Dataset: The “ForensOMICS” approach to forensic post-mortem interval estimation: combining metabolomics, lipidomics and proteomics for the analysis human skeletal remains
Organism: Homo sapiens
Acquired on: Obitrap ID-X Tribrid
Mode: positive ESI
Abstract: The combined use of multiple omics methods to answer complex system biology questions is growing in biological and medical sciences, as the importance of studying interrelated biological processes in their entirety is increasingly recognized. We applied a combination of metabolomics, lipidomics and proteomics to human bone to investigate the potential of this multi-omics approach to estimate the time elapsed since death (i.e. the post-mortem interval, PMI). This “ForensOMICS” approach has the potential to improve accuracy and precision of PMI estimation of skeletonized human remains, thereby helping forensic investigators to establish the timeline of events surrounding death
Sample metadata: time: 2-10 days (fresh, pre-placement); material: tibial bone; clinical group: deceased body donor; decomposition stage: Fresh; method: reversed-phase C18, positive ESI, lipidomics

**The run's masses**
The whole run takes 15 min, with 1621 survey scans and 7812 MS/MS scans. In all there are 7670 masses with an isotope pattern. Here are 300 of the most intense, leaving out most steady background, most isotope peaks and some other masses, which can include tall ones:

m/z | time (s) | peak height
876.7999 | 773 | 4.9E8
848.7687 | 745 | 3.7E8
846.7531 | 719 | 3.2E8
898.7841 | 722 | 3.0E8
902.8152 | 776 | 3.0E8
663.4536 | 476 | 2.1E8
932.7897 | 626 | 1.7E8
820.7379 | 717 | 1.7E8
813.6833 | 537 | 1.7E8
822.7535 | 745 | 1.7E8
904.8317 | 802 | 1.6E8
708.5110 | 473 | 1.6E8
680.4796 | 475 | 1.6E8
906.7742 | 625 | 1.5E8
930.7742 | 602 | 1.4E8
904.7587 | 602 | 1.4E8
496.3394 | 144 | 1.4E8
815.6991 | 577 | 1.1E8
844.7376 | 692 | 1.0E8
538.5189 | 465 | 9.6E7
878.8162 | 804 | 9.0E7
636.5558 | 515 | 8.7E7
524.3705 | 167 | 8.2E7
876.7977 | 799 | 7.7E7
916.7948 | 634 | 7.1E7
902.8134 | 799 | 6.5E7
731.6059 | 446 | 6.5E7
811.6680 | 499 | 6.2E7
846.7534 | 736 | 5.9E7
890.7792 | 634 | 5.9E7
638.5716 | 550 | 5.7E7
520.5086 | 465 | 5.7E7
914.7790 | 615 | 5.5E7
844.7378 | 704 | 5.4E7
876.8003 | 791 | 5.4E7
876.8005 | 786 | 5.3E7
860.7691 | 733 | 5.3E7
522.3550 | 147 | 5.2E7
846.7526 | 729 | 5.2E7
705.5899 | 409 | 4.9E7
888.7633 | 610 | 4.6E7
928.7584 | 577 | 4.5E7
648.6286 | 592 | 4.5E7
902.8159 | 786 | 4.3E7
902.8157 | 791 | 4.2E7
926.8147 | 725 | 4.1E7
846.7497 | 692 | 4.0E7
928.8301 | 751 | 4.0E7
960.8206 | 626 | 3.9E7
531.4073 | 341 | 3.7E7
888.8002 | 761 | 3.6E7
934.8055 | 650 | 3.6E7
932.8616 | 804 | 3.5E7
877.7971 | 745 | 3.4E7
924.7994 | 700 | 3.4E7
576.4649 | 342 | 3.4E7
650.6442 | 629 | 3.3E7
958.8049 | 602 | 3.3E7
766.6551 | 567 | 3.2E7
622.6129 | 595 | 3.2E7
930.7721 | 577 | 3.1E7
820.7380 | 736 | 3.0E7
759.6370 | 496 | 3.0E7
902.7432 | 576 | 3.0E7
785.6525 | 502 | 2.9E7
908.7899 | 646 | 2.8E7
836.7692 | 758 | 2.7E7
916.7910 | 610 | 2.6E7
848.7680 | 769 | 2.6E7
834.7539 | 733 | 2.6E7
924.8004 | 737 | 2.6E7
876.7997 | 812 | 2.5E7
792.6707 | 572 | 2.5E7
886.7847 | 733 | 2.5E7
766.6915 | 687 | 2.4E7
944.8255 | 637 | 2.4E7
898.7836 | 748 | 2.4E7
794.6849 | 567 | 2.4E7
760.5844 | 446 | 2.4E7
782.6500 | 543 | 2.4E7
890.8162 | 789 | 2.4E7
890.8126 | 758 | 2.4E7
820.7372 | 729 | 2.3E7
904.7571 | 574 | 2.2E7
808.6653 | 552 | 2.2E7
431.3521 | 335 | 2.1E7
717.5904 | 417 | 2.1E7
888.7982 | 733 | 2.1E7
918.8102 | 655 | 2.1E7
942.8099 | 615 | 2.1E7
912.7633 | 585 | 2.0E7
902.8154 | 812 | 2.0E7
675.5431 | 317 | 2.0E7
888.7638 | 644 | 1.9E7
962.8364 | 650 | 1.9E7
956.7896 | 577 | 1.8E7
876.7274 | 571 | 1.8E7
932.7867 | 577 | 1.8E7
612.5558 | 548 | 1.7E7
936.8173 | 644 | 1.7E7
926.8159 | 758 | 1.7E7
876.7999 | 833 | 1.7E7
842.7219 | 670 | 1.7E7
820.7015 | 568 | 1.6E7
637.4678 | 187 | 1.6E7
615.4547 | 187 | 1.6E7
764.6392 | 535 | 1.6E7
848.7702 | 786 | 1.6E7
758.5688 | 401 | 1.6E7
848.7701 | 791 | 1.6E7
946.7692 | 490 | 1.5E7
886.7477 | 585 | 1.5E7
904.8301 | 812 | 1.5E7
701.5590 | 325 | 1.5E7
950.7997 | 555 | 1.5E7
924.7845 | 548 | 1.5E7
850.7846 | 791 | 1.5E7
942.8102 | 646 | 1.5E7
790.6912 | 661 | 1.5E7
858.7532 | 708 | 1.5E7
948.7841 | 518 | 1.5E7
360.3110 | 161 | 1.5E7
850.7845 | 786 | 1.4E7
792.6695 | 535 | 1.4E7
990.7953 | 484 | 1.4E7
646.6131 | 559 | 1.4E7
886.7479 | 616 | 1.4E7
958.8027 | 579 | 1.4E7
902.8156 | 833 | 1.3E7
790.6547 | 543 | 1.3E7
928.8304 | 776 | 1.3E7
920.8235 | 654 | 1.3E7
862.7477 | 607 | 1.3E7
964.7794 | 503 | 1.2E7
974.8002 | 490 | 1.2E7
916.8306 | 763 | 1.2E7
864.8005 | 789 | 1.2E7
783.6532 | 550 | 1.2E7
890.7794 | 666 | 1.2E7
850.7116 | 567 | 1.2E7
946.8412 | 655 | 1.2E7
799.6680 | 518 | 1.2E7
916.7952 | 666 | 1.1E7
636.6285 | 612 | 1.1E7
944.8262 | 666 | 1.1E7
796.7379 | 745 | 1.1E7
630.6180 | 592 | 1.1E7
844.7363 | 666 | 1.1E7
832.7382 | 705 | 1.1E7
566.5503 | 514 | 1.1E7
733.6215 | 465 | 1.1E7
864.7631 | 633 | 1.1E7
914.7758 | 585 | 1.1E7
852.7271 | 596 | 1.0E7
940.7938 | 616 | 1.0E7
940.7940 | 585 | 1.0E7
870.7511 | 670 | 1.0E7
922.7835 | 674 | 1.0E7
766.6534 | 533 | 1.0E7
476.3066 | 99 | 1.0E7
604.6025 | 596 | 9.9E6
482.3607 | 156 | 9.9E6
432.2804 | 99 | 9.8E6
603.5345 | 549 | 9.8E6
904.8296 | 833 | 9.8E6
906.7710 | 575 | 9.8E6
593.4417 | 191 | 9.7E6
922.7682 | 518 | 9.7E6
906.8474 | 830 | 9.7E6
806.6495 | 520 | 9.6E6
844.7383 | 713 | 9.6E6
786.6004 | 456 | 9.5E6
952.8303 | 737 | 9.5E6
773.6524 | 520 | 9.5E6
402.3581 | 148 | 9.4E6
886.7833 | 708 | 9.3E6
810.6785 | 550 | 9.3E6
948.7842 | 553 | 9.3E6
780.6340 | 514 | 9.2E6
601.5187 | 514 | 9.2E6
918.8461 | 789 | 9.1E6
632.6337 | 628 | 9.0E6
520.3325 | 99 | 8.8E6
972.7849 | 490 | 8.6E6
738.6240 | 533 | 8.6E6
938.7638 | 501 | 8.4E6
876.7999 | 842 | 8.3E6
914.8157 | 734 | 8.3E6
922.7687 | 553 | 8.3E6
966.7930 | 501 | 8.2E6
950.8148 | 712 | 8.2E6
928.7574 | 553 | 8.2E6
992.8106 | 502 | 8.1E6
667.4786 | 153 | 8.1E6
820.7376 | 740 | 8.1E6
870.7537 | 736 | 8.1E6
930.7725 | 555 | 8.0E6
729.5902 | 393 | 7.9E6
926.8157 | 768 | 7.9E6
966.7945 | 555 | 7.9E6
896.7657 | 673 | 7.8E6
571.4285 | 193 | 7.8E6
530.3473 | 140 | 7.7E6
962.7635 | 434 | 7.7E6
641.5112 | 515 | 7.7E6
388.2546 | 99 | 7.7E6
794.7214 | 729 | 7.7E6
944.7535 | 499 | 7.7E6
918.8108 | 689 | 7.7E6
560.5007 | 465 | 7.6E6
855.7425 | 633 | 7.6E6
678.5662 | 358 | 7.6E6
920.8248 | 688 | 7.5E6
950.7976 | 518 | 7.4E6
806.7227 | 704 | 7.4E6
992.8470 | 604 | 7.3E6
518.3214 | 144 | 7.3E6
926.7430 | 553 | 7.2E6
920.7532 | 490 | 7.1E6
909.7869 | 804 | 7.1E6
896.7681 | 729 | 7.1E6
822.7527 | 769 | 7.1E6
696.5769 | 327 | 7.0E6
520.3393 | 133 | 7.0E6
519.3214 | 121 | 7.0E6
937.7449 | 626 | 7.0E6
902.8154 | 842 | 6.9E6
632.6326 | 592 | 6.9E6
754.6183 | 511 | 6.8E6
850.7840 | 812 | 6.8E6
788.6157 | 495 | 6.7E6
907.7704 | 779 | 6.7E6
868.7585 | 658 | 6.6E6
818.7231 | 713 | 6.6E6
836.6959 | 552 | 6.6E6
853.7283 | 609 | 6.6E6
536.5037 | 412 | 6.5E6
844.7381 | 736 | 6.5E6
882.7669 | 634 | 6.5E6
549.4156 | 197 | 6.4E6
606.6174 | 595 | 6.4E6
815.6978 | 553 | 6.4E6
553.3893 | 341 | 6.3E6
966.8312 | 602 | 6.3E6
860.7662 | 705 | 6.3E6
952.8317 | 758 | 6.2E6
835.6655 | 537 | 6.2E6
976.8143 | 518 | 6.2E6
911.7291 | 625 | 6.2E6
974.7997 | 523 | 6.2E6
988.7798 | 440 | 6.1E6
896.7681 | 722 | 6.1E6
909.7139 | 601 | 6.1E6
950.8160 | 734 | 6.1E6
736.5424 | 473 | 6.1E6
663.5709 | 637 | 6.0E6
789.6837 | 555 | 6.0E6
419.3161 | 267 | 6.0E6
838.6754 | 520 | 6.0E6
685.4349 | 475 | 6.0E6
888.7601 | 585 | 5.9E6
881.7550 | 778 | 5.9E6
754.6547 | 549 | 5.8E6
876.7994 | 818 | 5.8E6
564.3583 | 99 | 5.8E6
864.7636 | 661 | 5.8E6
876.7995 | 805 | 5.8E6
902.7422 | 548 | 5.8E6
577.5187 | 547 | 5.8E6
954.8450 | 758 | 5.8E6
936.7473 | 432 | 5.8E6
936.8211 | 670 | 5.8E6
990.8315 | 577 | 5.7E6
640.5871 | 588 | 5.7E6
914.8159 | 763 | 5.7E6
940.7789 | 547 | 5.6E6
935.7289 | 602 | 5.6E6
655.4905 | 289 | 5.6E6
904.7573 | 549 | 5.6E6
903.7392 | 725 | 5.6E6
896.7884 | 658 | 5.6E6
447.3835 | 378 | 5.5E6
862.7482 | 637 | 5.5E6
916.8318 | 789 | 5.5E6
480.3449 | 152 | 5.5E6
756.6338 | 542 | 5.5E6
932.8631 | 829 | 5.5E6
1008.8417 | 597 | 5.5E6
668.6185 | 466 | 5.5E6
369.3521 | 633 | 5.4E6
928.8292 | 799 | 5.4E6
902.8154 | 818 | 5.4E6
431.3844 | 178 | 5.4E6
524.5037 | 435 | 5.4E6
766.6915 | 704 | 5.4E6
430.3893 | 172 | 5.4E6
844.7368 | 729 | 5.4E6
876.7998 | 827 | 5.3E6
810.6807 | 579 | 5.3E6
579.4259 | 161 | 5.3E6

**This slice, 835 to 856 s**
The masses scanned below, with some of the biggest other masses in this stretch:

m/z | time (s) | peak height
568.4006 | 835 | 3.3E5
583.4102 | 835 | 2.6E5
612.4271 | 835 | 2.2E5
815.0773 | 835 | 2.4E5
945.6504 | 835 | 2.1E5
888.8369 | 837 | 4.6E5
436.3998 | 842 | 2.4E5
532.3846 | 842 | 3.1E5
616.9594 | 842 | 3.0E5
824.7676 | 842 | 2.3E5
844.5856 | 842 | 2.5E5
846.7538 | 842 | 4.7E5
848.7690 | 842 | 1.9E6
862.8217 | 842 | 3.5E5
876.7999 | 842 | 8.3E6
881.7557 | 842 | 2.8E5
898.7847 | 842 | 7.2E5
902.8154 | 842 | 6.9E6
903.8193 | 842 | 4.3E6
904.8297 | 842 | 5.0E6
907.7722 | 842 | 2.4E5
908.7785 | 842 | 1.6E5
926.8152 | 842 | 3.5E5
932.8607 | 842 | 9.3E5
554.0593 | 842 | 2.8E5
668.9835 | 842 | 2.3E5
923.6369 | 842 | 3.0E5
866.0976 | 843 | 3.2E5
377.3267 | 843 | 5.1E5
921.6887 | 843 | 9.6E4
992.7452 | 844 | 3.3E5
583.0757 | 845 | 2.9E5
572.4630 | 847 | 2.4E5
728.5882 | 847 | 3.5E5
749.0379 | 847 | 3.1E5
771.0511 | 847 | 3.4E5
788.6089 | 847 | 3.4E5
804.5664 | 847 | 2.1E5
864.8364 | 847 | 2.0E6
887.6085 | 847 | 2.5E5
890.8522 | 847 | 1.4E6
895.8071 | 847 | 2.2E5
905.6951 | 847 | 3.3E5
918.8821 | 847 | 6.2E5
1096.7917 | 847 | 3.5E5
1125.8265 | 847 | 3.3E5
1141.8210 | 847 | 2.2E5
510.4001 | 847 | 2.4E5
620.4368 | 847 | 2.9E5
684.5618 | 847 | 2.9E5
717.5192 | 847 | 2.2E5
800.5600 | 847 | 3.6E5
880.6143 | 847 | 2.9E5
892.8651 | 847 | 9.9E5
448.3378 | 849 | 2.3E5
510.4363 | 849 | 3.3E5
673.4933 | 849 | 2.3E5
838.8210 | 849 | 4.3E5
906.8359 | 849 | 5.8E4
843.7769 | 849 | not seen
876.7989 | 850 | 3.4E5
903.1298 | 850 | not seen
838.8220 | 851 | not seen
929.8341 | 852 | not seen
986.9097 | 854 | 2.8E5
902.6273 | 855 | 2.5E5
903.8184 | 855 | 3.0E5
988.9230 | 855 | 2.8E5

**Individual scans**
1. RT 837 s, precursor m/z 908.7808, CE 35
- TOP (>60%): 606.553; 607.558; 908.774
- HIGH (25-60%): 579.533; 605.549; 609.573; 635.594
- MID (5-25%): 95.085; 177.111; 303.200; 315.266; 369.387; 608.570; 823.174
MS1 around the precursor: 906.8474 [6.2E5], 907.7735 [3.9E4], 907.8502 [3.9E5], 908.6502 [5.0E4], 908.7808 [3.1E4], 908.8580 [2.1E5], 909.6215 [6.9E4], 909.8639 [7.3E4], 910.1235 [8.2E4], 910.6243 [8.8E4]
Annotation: Ion formula probably C55H104NO8+. What was isolated is the M+2 isotope of that ion. The spectrum may be mixed.

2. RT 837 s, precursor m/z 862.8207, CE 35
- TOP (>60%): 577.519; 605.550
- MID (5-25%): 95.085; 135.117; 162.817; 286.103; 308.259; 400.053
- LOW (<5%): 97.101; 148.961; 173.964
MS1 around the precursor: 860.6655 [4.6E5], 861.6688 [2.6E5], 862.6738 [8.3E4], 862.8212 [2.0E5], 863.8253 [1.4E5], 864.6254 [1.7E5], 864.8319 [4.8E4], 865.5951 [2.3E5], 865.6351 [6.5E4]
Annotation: C55H108NO5+; most likely C55H104O5 as [M+NH4]+. No structure assigned. Class: Glycerolipids.
Peak assignments:
605.550 C39H73O4+
577.519 C37H69O4+
135.117 C10H15+
95.085 C7H11+

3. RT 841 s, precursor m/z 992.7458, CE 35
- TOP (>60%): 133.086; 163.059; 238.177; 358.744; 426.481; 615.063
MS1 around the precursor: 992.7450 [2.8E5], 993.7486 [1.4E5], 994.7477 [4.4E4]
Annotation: Composition C50H106NO17+; not identified further. A better scan would help confirm this. Some main peaks are unassigned, so the spectrum may be mixed.

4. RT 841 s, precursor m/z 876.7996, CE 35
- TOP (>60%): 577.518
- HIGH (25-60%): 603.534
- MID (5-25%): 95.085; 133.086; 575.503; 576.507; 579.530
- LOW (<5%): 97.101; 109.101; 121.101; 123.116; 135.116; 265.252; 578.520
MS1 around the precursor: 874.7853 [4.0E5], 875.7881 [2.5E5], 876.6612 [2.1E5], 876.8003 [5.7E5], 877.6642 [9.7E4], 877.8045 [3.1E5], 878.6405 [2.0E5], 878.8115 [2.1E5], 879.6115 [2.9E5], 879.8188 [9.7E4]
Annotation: Lipid: TG 52:2 (C55H102O6, [M+NH4]+).
Peak assignments:
603.534 C39H71O4+
577.518 C37H69O4+
575.503 C37H67O4+
265.252 C18H33O+
135.116 C10H15+
121.101 C9H13+
109.101 C8H13+
97.101 C7H13+
95.085 C7H11+

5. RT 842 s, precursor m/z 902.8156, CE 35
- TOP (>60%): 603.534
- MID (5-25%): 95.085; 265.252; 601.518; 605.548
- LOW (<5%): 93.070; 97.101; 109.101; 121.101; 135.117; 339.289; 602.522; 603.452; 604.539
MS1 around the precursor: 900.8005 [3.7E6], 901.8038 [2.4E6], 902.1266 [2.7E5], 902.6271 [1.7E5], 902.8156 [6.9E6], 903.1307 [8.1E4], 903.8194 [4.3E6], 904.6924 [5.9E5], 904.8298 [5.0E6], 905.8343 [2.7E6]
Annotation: [M+NH4]+ of TG 54:3, C57H104O6 (rule-based lipid annotation).
Peak assignments:
605.548 C39H73O4+
603.534 C39H71O4+
601.518 C39H69O4+
265.252 C18H33O+
95.085 C7H11+

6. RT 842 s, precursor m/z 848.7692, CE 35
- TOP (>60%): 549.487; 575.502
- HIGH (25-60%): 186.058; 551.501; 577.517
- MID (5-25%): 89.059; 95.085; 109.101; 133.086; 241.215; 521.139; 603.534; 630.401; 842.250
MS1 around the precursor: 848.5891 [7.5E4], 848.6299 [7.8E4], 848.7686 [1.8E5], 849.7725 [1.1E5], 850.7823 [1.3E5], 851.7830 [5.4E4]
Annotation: triacylglycerol; TG 50:2; C53H98O6; [M+NH4]+.
Peak assignments:
603.534 C39H71O4+
577.517 C37H69O4+
575.502 C37H67O4+
551.501 C35H67O4+
549.487 C35H65O4+
241.215 C15H29O2+
109.101 C8H13+
95.085 C7H11+

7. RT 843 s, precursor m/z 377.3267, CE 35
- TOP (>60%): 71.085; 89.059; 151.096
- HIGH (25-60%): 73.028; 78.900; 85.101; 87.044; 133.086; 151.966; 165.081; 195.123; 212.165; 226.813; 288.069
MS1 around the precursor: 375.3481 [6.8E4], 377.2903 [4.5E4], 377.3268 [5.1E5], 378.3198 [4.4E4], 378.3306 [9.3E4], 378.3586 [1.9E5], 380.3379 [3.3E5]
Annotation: Ion formula probably C21H45O5+.
Peak assignments:
195.123 C8H19O5+
151.096 C6H15O4+
87.044 C4H7O2+
85.101 C6H13+
73.028 C3H5O2+
71.085 C5H11+
Structure candidates for C21H44O5 [M+H]+, most likely first:
2-[2-[2-(2-tridecoxyethoxy)ethoxy]ethoxy]ethanol, CCCCCCCCCCCCCOCCOCCOCCOCCO 28%
not listed 72%

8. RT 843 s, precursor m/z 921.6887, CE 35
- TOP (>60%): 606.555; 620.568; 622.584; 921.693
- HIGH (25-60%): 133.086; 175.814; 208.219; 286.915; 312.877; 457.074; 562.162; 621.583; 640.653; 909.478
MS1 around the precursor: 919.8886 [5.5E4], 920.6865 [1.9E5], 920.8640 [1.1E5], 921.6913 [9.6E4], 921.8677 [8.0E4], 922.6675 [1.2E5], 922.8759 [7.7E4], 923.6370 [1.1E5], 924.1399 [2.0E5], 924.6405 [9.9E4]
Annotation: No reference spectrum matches. Formula: undetermined. Fragments with one fitting formula: 133.086 C6H13O3+.

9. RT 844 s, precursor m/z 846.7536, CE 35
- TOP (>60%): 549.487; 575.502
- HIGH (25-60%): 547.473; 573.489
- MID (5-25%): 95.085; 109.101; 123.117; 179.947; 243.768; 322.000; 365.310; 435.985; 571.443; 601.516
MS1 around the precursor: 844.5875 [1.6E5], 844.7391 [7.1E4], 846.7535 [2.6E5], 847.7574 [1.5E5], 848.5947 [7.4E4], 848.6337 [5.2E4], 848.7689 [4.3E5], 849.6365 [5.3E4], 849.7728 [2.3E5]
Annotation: Level 3: TG 50:3 | C53H96O6 | [M+NH4]+.
Peak assignments:
601.516 C39H69O4+
575.502 C37H67O4+
549.487 C35H65O4+
547.473 C35H63O4+
123.117 C9H15+
109.101 C8H13+
95.085 C7H11+

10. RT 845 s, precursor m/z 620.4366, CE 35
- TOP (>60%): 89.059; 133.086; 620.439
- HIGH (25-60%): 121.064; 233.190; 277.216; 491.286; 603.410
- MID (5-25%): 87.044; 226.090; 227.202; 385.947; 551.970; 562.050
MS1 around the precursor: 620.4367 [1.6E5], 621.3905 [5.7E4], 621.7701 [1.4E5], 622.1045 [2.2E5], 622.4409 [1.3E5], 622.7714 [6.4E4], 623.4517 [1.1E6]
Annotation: C32H62NO10+; most likely C32H58O10 as [M+NH4]+. No structure assigned.
Peak assignments:
620.439 C32H62NO10+ (precursor)
603.410 C32H59O10+
491.286 C24H43O10+
277.216 C18H29O2+
233.190 C16H25O+
133.086 C6H13O3+
121.064 C8H9O+
89.059 C4H9O2+
87.044 C4H7O2+
Structure candidates for C32H58O10 [M+NH4]+, most likely first:
Igepal CA, CC(C)(C)CC(C)(C)c1ccc(OCCOCCOCCOCCOCCOCCOCCOCCOCCO)cc1 29%
CCCCCCCCc1ccc(OCCOCCOCCOCCOCCOCCOCCOCCOCCO)cc1 17%
CCCCCCCCc1ccccc1OCCOCCOCCOCCOCCOCCOCCOCCOCCO 3%
not listed 51%

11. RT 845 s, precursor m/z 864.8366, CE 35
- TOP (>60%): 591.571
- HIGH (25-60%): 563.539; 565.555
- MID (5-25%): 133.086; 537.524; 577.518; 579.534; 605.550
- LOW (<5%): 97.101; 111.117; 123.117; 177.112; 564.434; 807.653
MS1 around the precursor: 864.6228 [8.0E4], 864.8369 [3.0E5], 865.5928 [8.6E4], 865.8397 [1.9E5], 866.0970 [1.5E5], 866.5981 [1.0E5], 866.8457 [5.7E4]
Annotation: Ion formula probably C55H110NO5+.
Peak assignments:
591.571 C39H75O3+
579.534 C37H71O4+
565.555 C37H73O3+
563.539 C37H71O3+
537.524 C35H69O3+
123.117 C9H15+
97.101 C7H13+

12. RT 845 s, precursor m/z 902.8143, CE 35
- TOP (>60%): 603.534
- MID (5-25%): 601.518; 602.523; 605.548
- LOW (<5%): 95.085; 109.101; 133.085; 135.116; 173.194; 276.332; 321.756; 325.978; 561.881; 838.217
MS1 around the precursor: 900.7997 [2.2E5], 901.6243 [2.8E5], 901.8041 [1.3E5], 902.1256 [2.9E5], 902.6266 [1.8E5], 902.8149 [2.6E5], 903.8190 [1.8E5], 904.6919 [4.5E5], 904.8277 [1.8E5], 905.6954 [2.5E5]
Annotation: Lipid: TG 54:3 (C57H104O6, [M+NH4]+).
Peak assignments:
605.548 C39H73O4+
603.534 C39H71O4+
601.518 C39H69O4+

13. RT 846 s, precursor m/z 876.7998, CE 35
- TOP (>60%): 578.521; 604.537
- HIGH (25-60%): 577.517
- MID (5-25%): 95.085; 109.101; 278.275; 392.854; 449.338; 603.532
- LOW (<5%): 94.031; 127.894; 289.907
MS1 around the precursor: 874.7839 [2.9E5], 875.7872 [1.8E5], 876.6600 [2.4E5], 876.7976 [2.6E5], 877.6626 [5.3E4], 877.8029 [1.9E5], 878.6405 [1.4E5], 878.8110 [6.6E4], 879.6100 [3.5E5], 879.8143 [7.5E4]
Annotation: Lipid: TG 52:2 (C55H102O6, [M+NH4]+).
Peak assignments:
603.532 C39H71O4+
577.517 C37H69O4+
109.101 C8H13+
95.085 C7H11+

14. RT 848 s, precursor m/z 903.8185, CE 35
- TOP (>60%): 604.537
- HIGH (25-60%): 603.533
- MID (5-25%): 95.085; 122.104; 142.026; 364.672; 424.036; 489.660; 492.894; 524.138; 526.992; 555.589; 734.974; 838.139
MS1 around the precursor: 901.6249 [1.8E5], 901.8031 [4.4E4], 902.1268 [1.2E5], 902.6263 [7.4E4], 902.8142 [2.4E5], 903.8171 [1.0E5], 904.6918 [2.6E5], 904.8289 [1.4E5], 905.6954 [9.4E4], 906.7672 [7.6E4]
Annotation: Composition C57H108NO6+; not identified further. What was isolated is the M+1 isotope of that ion.

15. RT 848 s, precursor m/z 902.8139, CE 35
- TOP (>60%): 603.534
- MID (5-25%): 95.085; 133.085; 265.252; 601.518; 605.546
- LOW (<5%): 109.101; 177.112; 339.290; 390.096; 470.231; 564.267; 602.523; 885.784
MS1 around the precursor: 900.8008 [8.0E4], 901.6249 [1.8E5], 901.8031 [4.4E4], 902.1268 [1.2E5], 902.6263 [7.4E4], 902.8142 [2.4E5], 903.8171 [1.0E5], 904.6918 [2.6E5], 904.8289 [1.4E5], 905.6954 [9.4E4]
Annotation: [M+NH4]+ of TG 54:3, C57H104O6 (rule-based lipid annotation). Only the total of carbons and double bonds is known.
Peak assignments:
603.534 C39H71O4+
601.518 C39H69O4+
265.252 C18H33O+
95.085 C7H11+

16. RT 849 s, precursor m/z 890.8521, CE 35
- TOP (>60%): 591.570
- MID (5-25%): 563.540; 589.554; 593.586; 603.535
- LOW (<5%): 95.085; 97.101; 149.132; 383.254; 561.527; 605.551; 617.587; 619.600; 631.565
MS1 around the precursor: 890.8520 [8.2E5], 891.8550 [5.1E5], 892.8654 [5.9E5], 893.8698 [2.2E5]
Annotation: Ion formula probably C57H112NO5+.
Peak assignments:
617.587 C41H77O3+
593.586 C39H77O3+
591.570 C39H75O3+
589.554 C39H73O3+
563.540 C37H71O3+

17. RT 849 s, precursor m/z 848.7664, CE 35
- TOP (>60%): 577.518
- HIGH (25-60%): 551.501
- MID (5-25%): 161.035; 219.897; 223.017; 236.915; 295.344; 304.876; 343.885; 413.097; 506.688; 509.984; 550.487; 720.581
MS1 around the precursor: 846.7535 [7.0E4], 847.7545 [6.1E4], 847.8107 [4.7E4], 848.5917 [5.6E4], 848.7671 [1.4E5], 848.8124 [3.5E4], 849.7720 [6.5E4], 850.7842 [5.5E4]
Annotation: Ion formula probably C53H102NO6+.
Peak assignments:
577.518 C37H69O4+
551.501 C35H67O4+

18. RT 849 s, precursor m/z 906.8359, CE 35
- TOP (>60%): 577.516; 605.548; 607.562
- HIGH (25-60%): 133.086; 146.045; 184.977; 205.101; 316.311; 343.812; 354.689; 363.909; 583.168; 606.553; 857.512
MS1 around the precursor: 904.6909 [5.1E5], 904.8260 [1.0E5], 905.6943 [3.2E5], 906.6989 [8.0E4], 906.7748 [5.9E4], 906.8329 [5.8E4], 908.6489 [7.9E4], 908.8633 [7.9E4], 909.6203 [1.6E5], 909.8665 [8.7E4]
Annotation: Ion formula probably C57H110NO6+. What was isolated is the M+2 isotope of that ion. The spectrum may be mixed.

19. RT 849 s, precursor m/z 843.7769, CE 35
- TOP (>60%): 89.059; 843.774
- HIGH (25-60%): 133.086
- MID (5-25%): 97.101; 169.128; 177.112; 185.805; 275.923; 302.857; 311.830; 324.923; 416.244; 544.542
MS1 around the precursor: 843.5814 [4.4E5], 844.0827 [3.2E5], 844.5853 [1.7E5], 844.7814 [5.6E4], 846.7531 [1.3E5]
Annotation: Ion formula probably C53H104NaO5+.
Peak assignments:
843.774 C53H104NaO5+ (precursor)
97.101 C7H13+

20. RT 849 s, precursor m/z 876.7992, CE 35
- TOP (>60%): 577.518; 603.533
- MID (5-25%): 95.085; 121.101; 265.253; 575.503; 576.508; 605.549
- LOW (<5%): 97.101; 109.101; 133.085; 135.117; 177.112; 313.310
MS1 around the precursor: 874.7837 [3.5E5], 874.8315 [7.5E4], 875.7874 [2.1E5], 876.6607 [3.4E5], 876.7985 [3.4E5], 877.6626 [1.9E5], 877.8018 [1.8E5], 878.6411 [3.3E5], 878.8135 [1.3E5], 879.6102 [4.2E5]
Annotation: C55H106NO6+; most likely C55H102O6 as [M+NH4]+. No structure assigned. Class: Glycerolipids.
Peak assignments:
605.549 C39H73O4+
603.533 C39H71O4+
577.518 C37H69O4+
575.503 C37H67O4+
265.253 C18H33O+
135.117 C10H15+
121.101 C9H13+
109.101 C8H13+
97.101 C7H13+
95.085 C7H11+

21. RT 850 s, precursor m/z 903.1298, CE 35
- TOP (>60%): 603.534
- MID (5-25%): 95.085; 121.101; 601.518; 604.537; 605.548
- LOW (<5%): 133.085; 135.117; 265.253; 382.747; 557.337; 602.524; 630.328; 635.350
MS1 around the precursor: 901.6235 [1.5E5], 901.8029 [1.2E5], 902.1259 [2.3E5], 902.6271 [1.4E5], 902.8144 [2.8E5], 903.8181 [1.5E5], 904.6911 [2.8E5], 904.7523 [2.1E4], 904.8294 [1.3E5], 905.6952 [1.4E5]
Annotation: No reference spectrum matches. Formula: undetermined. Fragments with one fitting formula: 121.101 C9H13+, 95.085 C7H11+.

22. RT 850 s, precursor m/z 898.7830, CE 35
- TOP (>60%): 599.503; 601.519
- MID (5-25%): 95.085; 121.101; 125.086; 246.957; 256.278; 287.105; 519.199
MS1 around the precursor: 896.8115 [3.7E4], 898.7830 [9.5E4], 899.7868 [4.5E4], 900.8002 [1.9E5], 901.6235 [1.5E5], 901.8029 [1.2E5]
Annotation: C57H104NO6+; most likely C57H100O6 as [M+NH4]+. No structure assigned. Class: Glycerolipids.
Peak assignments:
601.519 C39H69O4+
599.503 C39H67O4+
121.101 C9H13+
95.085 C7H11+

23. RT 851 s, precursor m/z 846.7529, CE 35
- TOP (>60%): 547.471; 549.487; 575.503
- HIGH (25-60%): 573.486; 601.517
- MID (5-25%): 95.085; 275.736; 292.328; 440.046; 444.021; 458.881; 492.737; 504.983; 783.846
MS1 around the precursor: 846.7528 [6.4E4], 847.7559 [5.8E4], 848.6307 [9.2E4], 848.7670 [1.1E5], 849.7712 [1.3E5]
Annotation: C53H100NO6+; most likely C53H96O6 as [M+NH4]+. No structure assigned. Class: Glycerolipids.
Peak assignments:
601.517 C39H69O4+
575.503 C37H67O4+
573.486 C37H65O4+
549.487 C35H65O4+
547.471 C35H63O4+
95.085 C7H11+

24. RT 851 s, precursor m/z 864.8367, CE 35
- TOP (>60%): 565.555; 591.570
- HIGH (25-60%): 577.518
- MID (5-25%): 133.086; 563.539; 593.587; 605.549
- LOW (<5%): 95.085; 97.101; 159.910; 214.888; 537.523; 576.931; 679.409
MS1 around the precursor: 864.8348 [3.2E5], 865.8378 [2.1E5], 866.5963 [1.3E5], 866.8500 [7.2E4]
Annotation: Ion formula probably C55H110NO5+.
Peak assignments:
593.587 C39H77O3+
591.570 C39H75O3+
565.555 C37H73O3+
563.539 C37H71O3+
537.523 C35H69O3+

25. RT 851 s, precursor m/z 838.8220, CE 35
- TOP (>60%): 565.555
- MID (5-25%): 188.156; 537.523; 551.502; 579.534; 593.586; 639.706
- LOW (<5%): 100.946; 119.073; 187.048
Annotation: Ion formula probably C53H108NO5+.
Peak assignments:
593.586 C39H77O3+
565.555 C37H73O3+
537.523 C35H69O3+

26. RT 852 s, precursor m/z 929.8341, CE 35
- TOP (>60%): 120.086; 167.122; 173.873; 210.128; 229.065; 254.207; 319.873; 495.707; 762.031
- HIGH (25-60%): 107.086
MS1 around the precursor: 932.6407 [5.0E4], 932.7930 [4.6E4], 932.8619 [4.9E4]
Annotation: Ion formula probably C59H110NO6+. What was isolated is the M+1 isotope of that ion.

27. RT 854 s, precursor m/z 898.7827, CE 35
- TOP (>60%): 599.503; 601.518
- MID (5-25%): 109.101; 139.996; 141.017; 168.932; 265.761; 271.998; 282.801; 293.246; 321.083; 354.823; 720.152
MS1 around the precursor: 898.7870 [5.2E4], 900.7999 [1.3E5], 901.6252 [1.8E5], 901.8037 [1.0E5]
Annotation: C57H104NO6+; most likely C57H100O6 as [M+NH4]+. No structure assigned. Class: Glycerolipids.
Peak assignments:
601.518 C39H69O4+
599.503 C39H67O4+
293.246 C19H33O2+
109.101 C8H13+

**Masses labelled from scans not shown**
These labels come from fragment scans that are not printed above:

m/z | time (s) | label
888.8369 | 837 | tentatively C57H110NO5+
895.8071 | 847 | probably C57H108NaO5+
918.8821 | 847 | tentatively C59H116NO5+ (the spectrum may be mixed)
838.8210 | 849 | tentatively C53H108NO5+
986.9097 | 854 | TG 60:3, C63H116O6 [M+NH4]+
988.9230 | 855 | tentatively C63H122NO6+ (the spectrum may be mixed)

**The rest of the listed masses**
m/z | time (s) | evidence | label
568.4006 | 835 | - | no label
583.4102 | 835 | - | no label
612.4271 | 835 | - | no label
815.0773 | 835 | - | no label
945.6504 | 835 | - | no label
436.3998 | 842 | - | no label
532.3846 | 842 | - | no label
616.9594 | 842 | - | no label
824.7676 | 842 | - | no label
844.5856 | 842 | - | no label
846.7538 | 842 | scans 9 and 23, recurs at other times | TG 50:3, C53H96O6 [M+NH4]+ (perhaps background, or a peak's tail)
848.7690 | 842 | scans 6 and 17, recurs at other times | TG 50:2, C53H98O6 [M+NH4]+ (perhaps background, or a peak's tail)
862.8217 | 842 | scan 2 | probably C55H104O5 [M+NH4]+
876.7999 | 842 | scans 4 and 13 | TG 52:2, C55H102O6 [M+NH4]+
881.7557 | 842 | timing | probably [M+Na]+ of the molecule that gives 876.7999 (TG 52:2)
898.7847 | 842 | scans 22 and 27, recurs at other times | probably C57H100O6 [M+NH4]+ (perhaps background, or a peak's tail)
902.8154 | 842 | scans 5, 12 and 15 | TG 54:3, C57H104O6 [M+NH4]+
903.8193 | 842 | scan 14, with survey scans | probably an isotope peak of 902.8154
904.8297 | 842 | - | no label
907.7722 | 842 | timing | probably [M+Na]+ of the molecule that gives 902.8154 (TG 54:3)
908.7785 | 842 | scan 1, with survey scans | probably an isotope peak of 907.7722
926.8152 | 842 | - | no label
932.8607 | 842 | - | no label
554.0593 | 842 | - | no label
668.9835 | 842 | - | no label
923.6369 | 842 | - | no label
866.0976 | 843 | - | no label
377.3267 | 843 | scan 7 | tentatively C21H45O5+
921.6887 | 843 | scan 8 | no label
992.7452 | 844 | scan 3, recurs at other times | probably C50H106NO17+ (the spectrum may be mixed) (perhaps background, or a peak's tail)
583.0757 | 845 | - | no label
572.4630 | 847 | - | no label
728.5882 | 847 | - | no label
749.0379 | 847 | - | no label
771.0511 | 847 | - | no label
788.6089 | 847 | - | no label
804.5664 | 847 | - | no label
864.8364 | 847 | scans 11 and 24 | tentatively C55H110NO5+
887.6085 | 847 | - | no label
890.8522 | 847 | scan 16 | tentatively C57H112NO5+
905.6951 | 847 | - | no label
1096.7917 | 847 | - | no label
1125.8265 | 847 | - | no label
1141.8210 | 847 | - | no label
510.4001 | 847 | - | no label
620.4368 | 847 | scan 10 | probably C32H58O10 [M+NH4]+
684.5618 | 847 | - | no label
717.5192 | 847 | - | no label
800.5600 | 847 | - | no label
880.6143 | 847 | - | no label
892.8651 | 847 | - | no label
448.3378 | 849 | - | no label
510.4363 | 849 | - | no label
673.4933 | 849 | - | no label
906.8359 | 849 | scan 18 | perhaps an isotope peak of C57H110NO6+
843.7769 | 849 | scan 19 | tentatively C53H104NaO5+ (not in the survey scan, so doubtful)
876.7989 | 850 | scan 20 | probably C55H102O6 [M+NH4]+
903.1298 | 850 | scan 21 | no label
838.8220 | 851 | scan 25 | tentatively C53H108NO5+ (not in the survey scan, so doubtful)
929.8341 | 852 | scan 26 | perhaps an isotope peak of C59H110NO6+ (not in the survey scan, so doubtful)
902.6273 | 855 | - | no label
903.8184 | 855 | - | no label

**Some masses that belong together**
- At 842 s, 2 masses probably come from one molecule, TG 52:2 (C55H102O6): 876.7999 [M+NH4]+ and 881.7557 [M+Na]+.
- At 842 s, 2 masses probably come from one molecule, TG 54:3 (C57H104O6): 902.8154 [M+NH4]+ and 907.7722 [M+Na]+.